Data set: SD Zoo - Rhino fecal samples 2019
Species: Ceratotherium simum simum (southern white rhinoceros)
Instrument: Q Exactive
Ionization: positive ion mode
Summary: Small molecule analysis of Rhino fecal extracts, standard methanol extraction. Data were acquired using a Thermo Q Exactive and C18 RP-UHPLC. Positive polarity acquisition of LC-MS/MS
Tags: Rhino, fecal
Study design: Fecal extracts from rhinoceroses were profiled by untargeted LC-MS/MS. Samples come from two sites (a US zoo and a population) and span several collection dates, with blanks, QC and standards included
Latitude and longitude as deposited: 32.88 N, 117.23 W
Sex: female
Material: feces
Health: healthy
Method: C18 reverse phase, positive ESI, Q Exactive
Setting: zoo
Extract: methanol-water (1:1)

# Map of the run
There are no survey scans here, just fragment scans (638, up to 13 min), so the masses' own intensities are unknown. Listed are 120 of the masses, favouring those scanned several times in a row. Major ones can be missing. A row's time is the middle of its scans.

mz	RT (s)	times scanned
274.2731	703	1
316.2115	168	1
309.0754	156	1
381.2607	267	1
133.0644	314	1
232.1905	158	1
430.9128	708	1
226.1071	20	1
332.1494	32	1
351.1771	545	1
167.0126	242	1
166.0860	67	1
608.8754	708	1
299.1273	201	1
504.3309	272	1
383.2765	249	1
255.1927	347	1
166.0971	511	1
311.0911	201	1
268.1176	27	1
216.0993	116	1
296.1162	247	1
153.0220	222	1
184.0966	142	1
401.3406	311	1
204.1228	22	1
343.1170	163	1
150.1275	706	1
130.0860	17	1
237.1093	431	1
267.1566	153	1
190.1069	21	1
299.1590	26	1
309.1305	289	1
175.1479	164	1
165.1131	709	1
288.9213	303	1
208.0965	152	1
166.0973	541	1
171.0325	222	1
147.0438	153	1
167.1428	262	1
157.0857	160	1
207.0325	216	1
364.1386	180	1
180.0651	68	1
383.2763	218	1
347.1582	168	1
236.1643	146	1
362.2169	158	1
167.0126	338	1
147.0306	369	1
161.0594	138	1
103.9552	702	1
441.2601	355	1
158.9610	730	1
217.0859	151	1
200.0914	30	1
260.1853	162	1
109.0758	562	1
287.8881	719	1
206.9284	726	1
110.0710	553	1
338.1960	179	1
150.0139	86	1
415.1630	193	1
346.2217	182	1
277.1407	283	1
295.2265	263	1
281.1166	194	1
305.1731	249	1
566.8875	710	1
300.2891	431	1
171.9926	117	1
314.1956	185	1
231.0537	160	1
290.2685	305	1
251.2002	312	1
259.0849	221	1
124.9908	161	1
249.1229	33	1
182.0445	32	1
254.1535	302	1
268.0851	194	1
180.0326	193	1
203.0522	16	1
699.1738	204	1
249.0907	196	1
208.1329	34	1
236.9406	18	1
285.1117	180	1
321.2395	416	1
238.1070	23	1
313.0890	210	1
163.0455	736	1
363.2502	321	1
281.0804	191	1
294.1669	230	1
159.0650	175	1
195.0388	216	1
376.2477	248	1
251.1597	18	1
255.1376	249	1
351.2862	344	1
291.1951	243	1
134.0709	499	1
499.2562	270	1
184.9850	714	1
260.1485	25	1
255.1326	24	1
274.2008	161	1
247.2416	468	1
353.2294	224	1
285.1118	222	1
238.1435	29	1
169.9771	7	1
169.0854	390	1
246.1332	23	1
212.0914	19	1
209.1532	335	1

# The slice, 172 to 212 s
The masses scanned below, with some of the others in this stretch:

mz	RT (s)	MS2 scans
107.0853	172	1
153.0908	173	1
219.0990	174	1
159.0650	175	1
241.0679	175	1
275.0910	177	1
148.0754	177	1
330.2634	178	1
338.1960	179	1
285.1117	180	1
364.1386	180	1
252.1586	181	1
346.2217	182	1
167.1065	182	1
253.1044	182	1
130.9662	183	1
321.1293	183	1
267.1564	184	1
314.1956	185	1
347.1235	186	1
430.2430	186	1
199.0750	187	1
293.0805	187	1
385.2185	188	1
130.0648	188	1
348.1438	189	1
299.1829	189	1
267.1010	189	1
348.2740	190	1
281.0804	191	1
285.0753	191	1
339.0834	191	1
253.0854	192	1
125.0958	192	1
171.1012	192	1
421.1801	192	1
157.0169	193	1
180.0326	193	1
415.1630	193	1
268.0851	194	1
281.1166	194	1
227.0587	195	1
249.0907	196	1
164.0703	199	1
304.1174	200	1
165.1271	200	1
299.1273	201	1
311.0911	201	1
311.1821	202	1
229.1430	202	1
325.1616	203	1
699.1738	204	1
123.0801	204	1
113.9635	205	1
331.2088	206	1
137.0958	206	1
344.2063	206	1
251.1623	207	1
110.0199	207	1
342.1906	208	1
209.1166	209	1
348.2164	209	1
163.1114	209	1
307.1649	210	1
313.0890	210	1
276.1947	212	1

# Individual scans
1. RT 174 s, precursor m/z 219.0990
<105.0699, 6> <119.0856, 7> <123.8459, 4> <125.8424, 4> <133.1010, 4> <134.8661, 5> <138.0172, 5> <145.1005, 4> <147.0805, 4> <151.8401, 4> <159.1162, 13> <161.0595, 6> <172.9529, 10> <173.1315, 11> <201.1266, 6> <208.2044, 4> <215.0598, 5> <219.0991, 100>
Ion formula C11H16NaO3+; adduct and structure open. Another ion of the same compound would help confirm this.

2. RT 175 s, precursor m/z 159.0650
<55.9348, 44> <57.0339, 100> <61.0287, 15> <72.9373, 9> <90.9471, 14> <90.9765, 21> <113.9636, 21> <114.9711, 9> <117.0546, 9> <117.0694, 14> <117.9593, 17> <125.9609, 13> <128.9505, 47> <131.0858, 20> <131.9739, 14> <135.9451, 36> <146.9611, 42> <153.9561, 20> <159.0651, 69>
Ion formula probably C7H11O4+. May be an in-source fragment.

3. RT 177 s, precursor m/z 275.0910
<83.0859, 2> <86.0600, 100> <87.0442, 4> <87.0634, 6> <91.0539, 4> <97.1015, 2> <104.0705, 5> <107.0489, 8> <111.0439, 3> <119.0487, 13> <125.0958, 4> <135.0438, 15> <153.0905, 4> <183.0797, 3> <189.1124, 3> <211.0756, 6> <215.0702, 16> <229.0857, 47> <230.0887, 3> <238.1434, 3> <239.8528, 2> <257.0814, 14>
Likely formula C15H14O5 ([M+H]+, ion C15H15O5+). (p = 0.74).
Assigned peaks: 107.0489 C7H7O+ (C8H8O4 lost) | 119.0487 C8H7O+ (C7H8O4 lost) | 135.0438 C8H7O2+ (C7H8O3 lost) | 211.0756 C14H11O2+ (CH2O2 + H2O lost) | 215.0702 C13H11O3+ (C2H4O2 lost) | 229.0857 C14H13O3+ (CH2O2 lost) | 257.0814 C15H13O4+ (H2O lost)

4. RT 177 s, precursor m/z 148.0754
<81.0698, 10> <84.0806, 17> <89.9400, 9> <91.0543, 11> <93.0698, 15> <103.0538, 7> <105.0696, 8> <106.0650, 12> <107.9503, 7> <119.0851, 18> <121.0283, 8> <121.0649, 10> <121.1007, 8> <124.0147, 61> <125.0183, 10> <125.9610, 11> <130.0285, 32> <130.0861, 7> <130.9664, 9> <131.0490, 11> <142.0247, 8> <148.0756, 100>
Ion formula probably C9H10NO+.

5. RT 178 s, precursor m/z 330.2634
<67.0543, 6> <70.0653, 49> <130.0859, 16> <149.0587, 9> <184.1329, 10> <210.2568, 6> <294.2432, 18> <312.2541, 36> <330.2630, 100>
Likely formula C18H35NO4 ([M+H]+, ion C18H36NO4+). (p = 0.83).
Assigned peaks: 67.0543 C5H7+ | 70.0653 C4H8N+ | 130.0859 C6H12NO2+ | 149.0587 C9H9O2+ | 184.1329 C10H18NO2+ (C8H18O2 lost) | 294.2432 C18H32NO2+ (2 H2O lost) | 330.2630 precursor

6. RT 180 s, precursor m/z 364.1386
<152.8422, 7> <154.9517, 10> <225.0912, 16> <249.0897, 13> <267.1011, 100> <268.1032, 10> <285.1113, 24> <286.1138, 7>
Likely formula C18H18O7 ([M+NH4]+, ion C18H22NO7+). A better scan would help confirm this. (p = 0.88).
Ranked candidates for C18H18O7 [M+NH4]+: Inumakilactone B, C=CC1OC(=O)C=C2C3(C)C4OC4C(O)C4(C)C(=O)OC(C43)C3OC213, p=10% | Icacenone, O=C1CC2C(CC3OC(=O)C4C3C23COC4(O)C(O)C3)c2occc21, p=3% | O=C(O)CCCC1=C(CCCC(=O)O)C(=O)c2c(O)cccc2C1=O, p=3% | not listed, p=84%
Assigned peaks: 225.0912 C15H13O2+ (C3H9NO5 lost) | 267.1011 C17H15O3+ | 285.1113 C17H17O4+ (CH5NO3 lost)

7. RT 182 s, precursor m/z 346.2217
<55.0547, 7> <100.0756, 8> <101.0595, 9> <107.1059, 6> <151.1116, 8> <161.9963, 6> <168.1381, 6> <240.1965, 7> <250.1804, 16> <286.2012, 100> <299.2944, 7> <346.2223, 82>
Likely formula C17H31NO6 ([M+H]+, ion C17H32NO6+). (p = 0.74).
Assigned peaks: 55.0547 C4H7+ | 100.0756 C5H10NO+ | 101.0595 C5H9O2+ | 151.1116 C10H15O+ (C7H17NO5 lost) | 168.1381 C10H18NO+ (C7H14O5 lost) | 250.1804 C15H24NO2+ | 286.2012 C15H28NO4+ (C2H4O2 lost) | 346.2223 precursor

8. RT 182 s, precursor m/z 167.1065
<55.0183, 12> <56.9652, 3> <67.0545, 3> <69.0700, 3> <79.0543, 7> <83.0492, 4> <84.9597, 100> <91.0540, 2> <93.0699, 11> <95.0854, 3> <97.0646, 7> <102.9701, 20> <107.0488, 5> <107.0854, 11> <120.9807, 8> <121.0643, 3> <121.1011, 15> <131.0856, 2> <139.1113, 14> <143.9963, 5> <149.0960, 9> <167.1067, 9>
Ion formula C10H15O2+; adduct and structure open. Some main peaks are unassigned, so the spectrum may be mixed.

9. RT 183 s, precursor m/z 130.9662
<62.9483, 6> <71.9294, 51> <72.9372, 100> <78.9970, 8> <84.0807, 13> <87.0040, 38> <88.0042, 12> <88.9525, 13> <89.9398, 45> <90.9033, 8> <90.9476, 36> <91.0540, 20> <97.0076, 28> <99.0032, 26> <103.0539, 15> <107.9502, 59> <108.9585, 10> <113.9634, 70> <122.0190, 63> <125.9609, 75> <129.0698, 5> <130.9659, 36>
Probably not a sample metabolite as such: iron adduct ion, FeC2H5NO2+. (p = 0.97)

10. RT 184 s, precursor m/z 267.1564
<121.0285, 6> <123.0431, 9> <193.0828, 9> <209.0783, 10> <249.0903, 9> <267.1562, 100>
Ion formula probably C13H24NaO4+. (p = 0.68).
Ranked candidates for C13H24O4 [M+Na]+: Brassylic acid, O=C(O)CCCCCCCCCCCC(=O)O, p=36% | not listed, p=64%
Assigned peaks: 123.0431 C7H7O2+ | 193.0828 C9H14NaO3+ (C4H10O lost) | 209.0783 C9H14NaO4+ (C4H10 lost) | 267.1562 precursor

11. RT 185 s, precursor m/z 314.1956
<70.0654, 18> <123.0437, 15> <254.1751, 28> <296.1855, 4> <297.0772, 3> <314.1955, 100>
Likely formula C16H27NO5 ([M+H]+, ion C16H28NO5+). (p = 0.74).
Assigned peaks: 70.0654 C4H8N+ | 123.0437 C7H7O2+ (C9H21NO3 lost) | 254.1751 C14H24NO3+ (C2H4O2 lost) | 296.1855 C16H26NO4+ (H2O lost) | 314.1955 precursor

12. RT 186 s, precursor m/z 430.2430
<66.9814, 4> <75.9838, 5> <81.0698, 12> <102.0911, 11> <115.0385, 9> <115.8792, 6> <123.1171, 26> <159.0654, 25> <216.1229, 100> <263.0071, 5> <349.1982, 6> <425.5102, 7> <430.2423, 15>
[M+H]+ of C21H35NO8, probably COC(=O)CCC(=O)OCCN1C(C)(C)CC(OC(=O)CCC(=O)OC)CC1(C)C. (p = 0.75).
Ranked candidates for C21H35NO8 [M+H]+: COC(=O)CCC(=O)OCCN1C(C)(C)CC(OC(=O)CCC(=O)OC)CC1(C)C, p=75% | not listed, p=25%
Assigned peaks: 81.0698 C6H9+ | 102.0911 C5H12NO+ | 115.0385 C5H7O3+ (piece *C(=O)CCC(=O)OC) | 123.1171 C9H15+ | 159.0654 C7H11O4+ (piece *CCOC(=O)CCC(=O)OC) | 216.1229 C10H18NO4+ | 430.2423 precursor

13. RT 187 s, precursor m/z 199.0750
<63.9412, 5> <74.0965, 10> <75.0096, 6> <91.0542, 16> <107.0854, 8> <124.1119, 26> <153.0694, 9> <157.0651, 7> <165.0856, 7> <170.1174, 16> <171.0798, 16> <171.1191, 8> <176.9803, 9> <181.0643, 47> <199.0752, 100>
Likely formula C13H10O2 ([M+H]+, ion C13H11O2+). (p = 0.74).
Assigned peaks: 91.0542 C7H7+ (C6H4O2 lost) | 153.0694 C12H9+ (CH2O2 lost) | 157.0651 C11H9O+ (C2H2O lost) | 171.0798 C12H11O+ (CO lost) | 181.0643 C13H9O+ (H2O lost) | 199.0752 precursor

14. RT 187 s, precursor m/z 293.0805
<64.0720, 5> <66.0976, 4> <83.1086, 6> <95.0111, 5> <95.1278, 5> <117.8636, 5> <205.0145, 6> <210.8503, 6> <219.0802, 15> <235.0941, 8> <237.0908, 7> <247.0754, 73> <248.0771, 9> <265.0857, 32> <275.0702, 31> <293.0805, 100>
Likely formula C18H12O4 ([M+H]+, ion C18H13O4+). (p = 0.87).
Ranked candidates for C18H12O4 [M+H]+: Polyporic acid, O=C1C(O)=C(c2ccccc2)C(=O)C(O)=C1c1ccccc1, p=46% | Tanshinol A, Cc1coc2c1C(=O)C(=O)c1c-2ccc2c(CO)cccc12, p=16% | 2,3-dihydroxy-2,3-dihydrochrysene-1,4-dione, O=C1c2ccc3c(ccc4ccccc43)c2C(=O)C(O)C1O, p=5% | not listed, p=33%
Assigned peaks: 219.0802 C16H11O+ (C2H2O3 lost) | 237.0908 C16H13O2+ (C2O2 lost) | 247.0754 C17H11O2+ (CH2O2 lost) | 265.0857 C17H13O3+ (CO lost) | 275.0702 C18H11O3+ (H2O lost) | 293.0805 precursor

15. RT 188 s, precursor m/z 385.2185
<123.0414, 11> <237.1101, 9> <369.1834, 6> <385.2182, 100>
Ion formula probably C18H34NaO7+. Another ion of the same compound would help confirm this. (p = 0.55).
Assigned peaks: 123.0414 C5H8NaO2+ | 237.1101 C11H18NaO4+ (C7H16O3 lost) | 385.2182 precursor

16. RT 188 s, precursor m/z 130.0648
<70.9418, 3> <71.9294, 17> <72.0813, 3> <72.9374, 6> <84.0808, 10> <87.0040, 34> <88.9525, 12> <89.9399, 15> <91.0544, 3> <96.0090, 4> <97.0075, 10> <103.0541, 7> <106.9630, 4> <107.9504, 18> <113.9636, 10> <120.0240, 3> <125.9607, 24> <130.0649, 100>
Ion formula probably C9H8N+. Some main peaks are unassigned, so the spectrum may be mixed.

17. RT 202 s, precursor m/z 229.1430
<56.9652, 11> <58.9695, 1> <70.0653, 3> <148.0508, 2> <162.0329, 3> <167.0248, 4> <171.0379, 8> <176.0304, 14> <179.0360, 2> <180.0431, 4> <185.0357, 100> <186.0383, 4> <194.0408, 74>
Ion formula probably C12H21O4+. Another ion of the same compound would help confirm this. Some main peaks are unassigned, so the spectrum may be mixed.

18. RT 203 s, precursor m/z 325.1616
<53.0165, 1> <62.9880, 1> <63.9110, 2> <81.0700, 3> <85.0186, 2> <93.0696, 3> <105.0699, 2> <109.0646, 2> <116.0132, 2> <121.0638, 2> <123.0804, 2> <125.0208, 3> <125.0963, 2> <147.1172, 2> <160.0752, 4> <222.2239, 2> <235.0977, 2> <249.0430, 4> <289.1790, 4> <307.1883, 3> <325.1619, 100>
Ion formula probably C15H26NaO6+. A better scan would help confirm this.

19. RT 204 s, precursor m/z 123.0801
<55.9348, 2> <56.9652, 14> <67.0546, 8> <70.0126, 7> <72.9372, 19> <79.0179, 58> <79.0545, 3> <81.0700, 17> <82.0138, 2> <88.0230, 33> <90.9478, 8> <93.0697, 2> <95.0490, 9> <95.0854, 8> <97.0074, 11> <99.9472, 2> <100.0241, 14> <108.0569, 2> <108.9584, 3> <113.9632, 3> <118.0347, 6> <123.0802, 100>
Likely formula C8H10O ([M+H]+, ion C8H11O+).

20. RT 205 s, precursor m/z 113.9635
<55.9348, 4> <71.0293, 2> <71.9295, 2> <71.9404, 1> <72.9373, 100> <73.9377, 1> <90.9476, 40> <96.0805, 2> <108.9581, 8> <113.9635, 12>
Probably not a sample metabolite as such: iron adduct ion, FeC2H4NO+. (p = 0.97)

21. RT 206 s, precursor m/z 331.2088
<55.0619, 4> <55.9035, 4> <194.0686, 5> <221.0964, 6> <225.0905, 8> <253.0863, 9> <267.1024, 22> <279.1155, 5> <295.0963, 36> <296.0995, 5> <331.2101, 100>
Ion formula C15H32NaO6+; adduct and structure open. Another ion of the same compound would help confirm this.

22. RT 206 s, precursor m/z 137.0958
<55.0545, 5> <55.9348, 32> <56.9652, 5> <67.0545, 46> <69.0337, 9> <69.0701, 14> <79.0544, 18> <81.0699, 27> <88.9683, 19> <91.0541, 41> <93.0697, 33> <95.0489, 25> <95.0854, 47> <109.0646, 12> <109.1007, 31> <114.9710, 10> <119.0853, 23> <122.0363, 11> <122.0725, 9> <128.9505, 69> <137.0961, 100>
Ion formula C9H13O+; adduct and structure open. (p = 1.00).
Assigned peaks: 55.0545 C4H7+ (C5H6O lost) | 67.0545 C5H7+ (C4H6O lost) | 69.0337 C4H5O+ (C5H8 lost) | 69.0701 C5H9+ (C4H4O lost) | 79.0544 C6H7+ (C3H6O lost) | 81.0699 C6H9+ (C3H4O lost) | 91.0541 C7H7+ (C2H6O lost) | 93.0697 C7H9+ (C2H4O lost) | 95.0489 C6H7O+ (C3H6 lost) | 95.0854 C7H11+ (C2H2O lost) | 109.0646 C7H9O+ (C2H4 lost) | 109.1007 C8H13+ (CO lost) | 119.0853 C9H11+ (H2O lost) | 122.0725 C8H10O+• | 137.0961 precursor

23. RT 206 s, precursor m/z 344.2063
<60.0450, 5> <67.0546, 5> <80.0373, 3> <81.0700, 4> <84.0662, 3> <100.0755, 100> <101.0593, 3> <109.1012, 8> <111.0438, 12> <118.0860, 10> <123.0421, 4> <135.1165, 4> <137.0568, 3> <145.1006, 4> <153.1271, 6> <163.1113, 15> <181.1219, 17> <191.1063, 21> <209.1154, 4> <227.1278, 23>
Likely formula C17H29NO6 ([M+H]+, ion C17H30NO6+). (p = 0.73).
Assigned peaks: 60.0450 C2H6NO+ | 67.0546 C5H7+ | 81.0700 C6H9+ | 100.0755 C5H10NO+ | 109.1012 C8H13+ | 111.0438 C6H7O2+ | 118.0860 C5H12NO2+ | 145.1006 C11H13+ | 153.1271 C10H17O+ (C7H13NO5 lost) | 163.1113 C11H15O+ (C6H15NO5 lost) | 181.1219 C11H17O2+ (C6H13NO4 lost) | 227.1278 C12H19O4+ (C5H11NO2 lost)

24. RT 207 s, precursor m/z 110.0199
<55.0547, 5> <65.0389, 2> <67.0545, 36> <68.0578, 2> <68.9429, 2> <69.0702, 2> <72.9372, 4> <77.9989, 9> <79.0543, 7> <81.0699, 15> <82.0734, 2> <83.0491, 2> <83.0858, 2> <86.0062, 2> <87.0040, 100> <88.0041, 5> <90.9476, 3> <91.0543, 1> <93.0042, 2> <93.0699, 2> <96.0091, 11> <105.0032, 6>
Not annotated.

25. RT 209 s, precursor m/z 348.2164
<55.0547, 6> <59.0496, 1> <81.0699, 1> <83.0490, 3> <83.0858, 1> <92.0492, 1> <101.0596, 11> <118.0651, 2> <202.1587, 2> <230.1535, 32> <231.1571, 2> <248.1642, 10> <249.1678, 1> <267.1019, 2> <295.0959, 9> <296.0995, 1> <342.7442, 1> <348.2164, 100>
Ion formula probably C20H30NO4+. (p = 0.89).
Ranked candidates for C20H30NO4 [M]+: O=C(O)CCCCCCCC=Cc1cccc[n+]1CCCCC(=O)O (in silico), p=13% | O=C(O)CCCCCCCC=Cc1ccc[n+](CCCCC(=O)O)c1 (in silico), p=4% | not listed, p=83%
Assigned peaks: 55.0547 C4H7+ | 59.0496 C3H7O+ | 83.0490 C5H7O+ | 101.0596 C5H9O2+ | 118.0651 C8H8N+ | 202.1587 C14H20N+ (C6H10O4 lost) | 230.1535 C15H20NO+ (C5H10O3 lost) | 248.1642 C15H22NO2+ (C5H8O2 lost) | 348.2164 precursor

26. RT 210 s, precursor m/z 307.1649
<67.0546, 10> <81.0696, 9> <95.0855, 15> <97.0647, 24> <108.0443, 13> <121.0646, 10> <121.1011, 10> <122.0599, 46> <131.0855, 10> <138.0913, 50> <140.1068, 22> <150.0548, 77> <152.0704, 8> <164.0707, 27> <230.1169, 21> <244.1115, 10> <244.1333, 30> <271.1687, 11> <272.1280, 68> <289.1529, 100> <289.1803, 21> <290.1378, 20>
Ion formula C16H23N2O4+; adduct and structure open. (p = 0.98).
Assigned peaks: 67.0546 C5H7+ | 81.0696 C6H9+ | 95.0855 C7H11+ | 97.0647 C6H9O+ | 108.0443 C6H6NO+ (C10H17NO3 lost) | 121.0646 C8H9O+ (C8H14N2O3 lost) | 121.1011 C9H13+ (C7H10N2O4 lost) | 122.0599 C7H8NO+ (C9H15NO3 lost) | 131.0855 C10H11+ (C6H12N2O4 lost) | 138.0913 C8H12NO+ (C8H11NO3 lost) | 140.1068 C8H14NO+ (C8H9NO3 lost) | 150.0548 C8H8NO2+ (C8H15NO2 lost) | 152.0704 C8H10NO2+ (C8H13NO2 lost) | 164.0707 C9H10NO2+ (C7H13NO2 lost) | 230.1169 C14H16NO2+ (C2H7NO2 lost) | 244.1333 C15H18NO2+ (CH5NO2 lost) | 272.1280 C16H18NO3+ (H2O + NH3 lost) | 290.1378 C16H20NO4+ (NH3 lost)

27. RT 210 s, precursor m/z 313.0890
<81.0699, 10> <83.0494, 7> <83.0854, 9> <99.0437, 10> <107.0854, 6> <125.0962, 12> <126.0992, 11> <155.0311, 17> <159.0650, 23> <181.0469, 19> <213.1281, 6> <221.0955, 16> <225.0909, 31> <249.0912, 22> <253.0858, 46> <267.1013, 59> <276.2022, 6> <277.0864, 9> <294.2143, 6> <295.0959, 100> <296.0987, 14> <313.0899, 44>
Likely formula C12H18O8 ([M+Na]+, ion C12H18NaO8+). Some main peaks are unassigned, so the spectrum may be mixed.

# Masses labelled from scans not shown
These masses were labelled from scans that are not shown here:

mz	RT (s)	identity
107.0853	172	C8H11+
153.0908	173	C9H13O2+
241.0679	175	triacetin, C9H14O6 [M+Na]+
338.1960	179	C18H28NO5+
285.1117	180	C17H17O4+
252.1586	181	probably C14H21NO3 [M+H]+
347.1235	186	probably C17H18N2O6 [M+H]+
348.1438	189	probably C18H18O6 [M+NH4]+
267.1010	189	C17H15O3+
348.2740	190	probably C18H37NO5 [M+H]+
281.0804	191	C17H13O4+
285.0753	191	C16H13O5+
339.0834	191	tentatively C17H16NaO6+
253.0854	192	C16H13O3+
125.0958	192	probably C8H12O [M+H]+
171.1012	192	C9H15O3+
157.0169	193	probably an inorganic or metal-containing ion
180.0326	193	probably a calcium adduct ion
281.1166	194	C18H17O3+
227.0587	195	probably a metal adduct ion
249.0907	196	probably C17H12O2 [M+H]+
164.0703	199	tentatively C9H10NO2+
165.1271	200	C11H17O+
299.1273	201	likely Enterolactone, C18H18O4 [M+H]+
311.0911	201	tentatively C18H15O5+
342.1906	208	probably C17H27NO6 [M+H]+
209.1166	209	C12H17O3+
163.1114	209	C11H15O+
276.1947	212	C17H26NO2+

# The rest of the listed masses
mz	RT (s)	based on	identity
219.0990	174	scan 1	probably C11H16NaO3+
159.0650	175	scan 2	tentatively C7H11O4+
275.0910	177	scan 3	probably C15H14O5 [M+H]+
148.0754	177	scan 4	tentatively C9H10NO+
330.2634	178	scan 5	probably C18H35NO4 [M+H]+
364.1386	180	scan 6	probably C18H18O7 [M+NH4]+
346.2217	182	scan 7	probably C17H31NO6 [M+H]+
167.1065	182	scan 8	probably C10H15O2+ (the spectrum may be mixed)
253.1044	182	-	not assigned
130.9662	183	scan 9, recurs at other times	probably an iron adduct ion (perhaps background, or a peak's tail)
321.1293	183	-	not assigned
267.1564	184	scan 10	tentatively C13H24NaO4+
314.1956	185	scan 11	probably C16H27NO5 [M+H]+
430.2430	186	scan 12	likely COC(=O)CCC(=O)OCCN1C(C)(C)CC(OC(=O)CCC(=O)OC)CC1(C)C, C21H35NO8 [M+H]+, usually a lab contaminant
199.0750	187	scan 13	probably C13H10O2 [M+H]+
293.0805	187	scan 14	probably C18H12O4 [M+H]+
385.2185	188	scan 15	tentatively C18H34NaO7+
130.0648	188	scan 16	tentatively C9H8N+ (the spectrum may be mixed)
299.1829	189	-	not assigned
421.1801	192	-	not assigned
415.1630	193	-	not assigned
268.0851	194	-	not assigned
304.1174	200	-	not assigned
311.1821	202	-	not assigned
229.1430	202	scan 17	tentatively C12H21O4+ (the spectrum may be mixed)
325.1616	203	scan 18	tentatively C15H26NaO6+
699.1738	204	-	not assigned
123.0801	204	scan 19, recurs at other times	probably C8H10O [M+H]+ (perhaps background, or a peak's tail)
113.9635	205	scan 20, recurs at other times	probably an iron adduct ion (perhaps background, or a peak's tail)
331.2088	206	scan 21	probably C15H32NaO6+
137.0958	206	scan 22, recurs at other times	C9H13O+ (perhaps background, or a peak's tail)
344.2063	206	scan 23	probably C17H29NO6 [M+H]+
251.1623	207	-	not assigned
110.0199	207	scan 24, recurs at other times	not assigned (perhaps background, or a peak's tail)
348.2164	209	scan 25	tentatively C20H30NO4+
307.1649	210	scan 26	C16H23N2O4+
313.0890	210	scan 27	probably C12H18O8 [M+Na]+ (the spectrum may be mixed)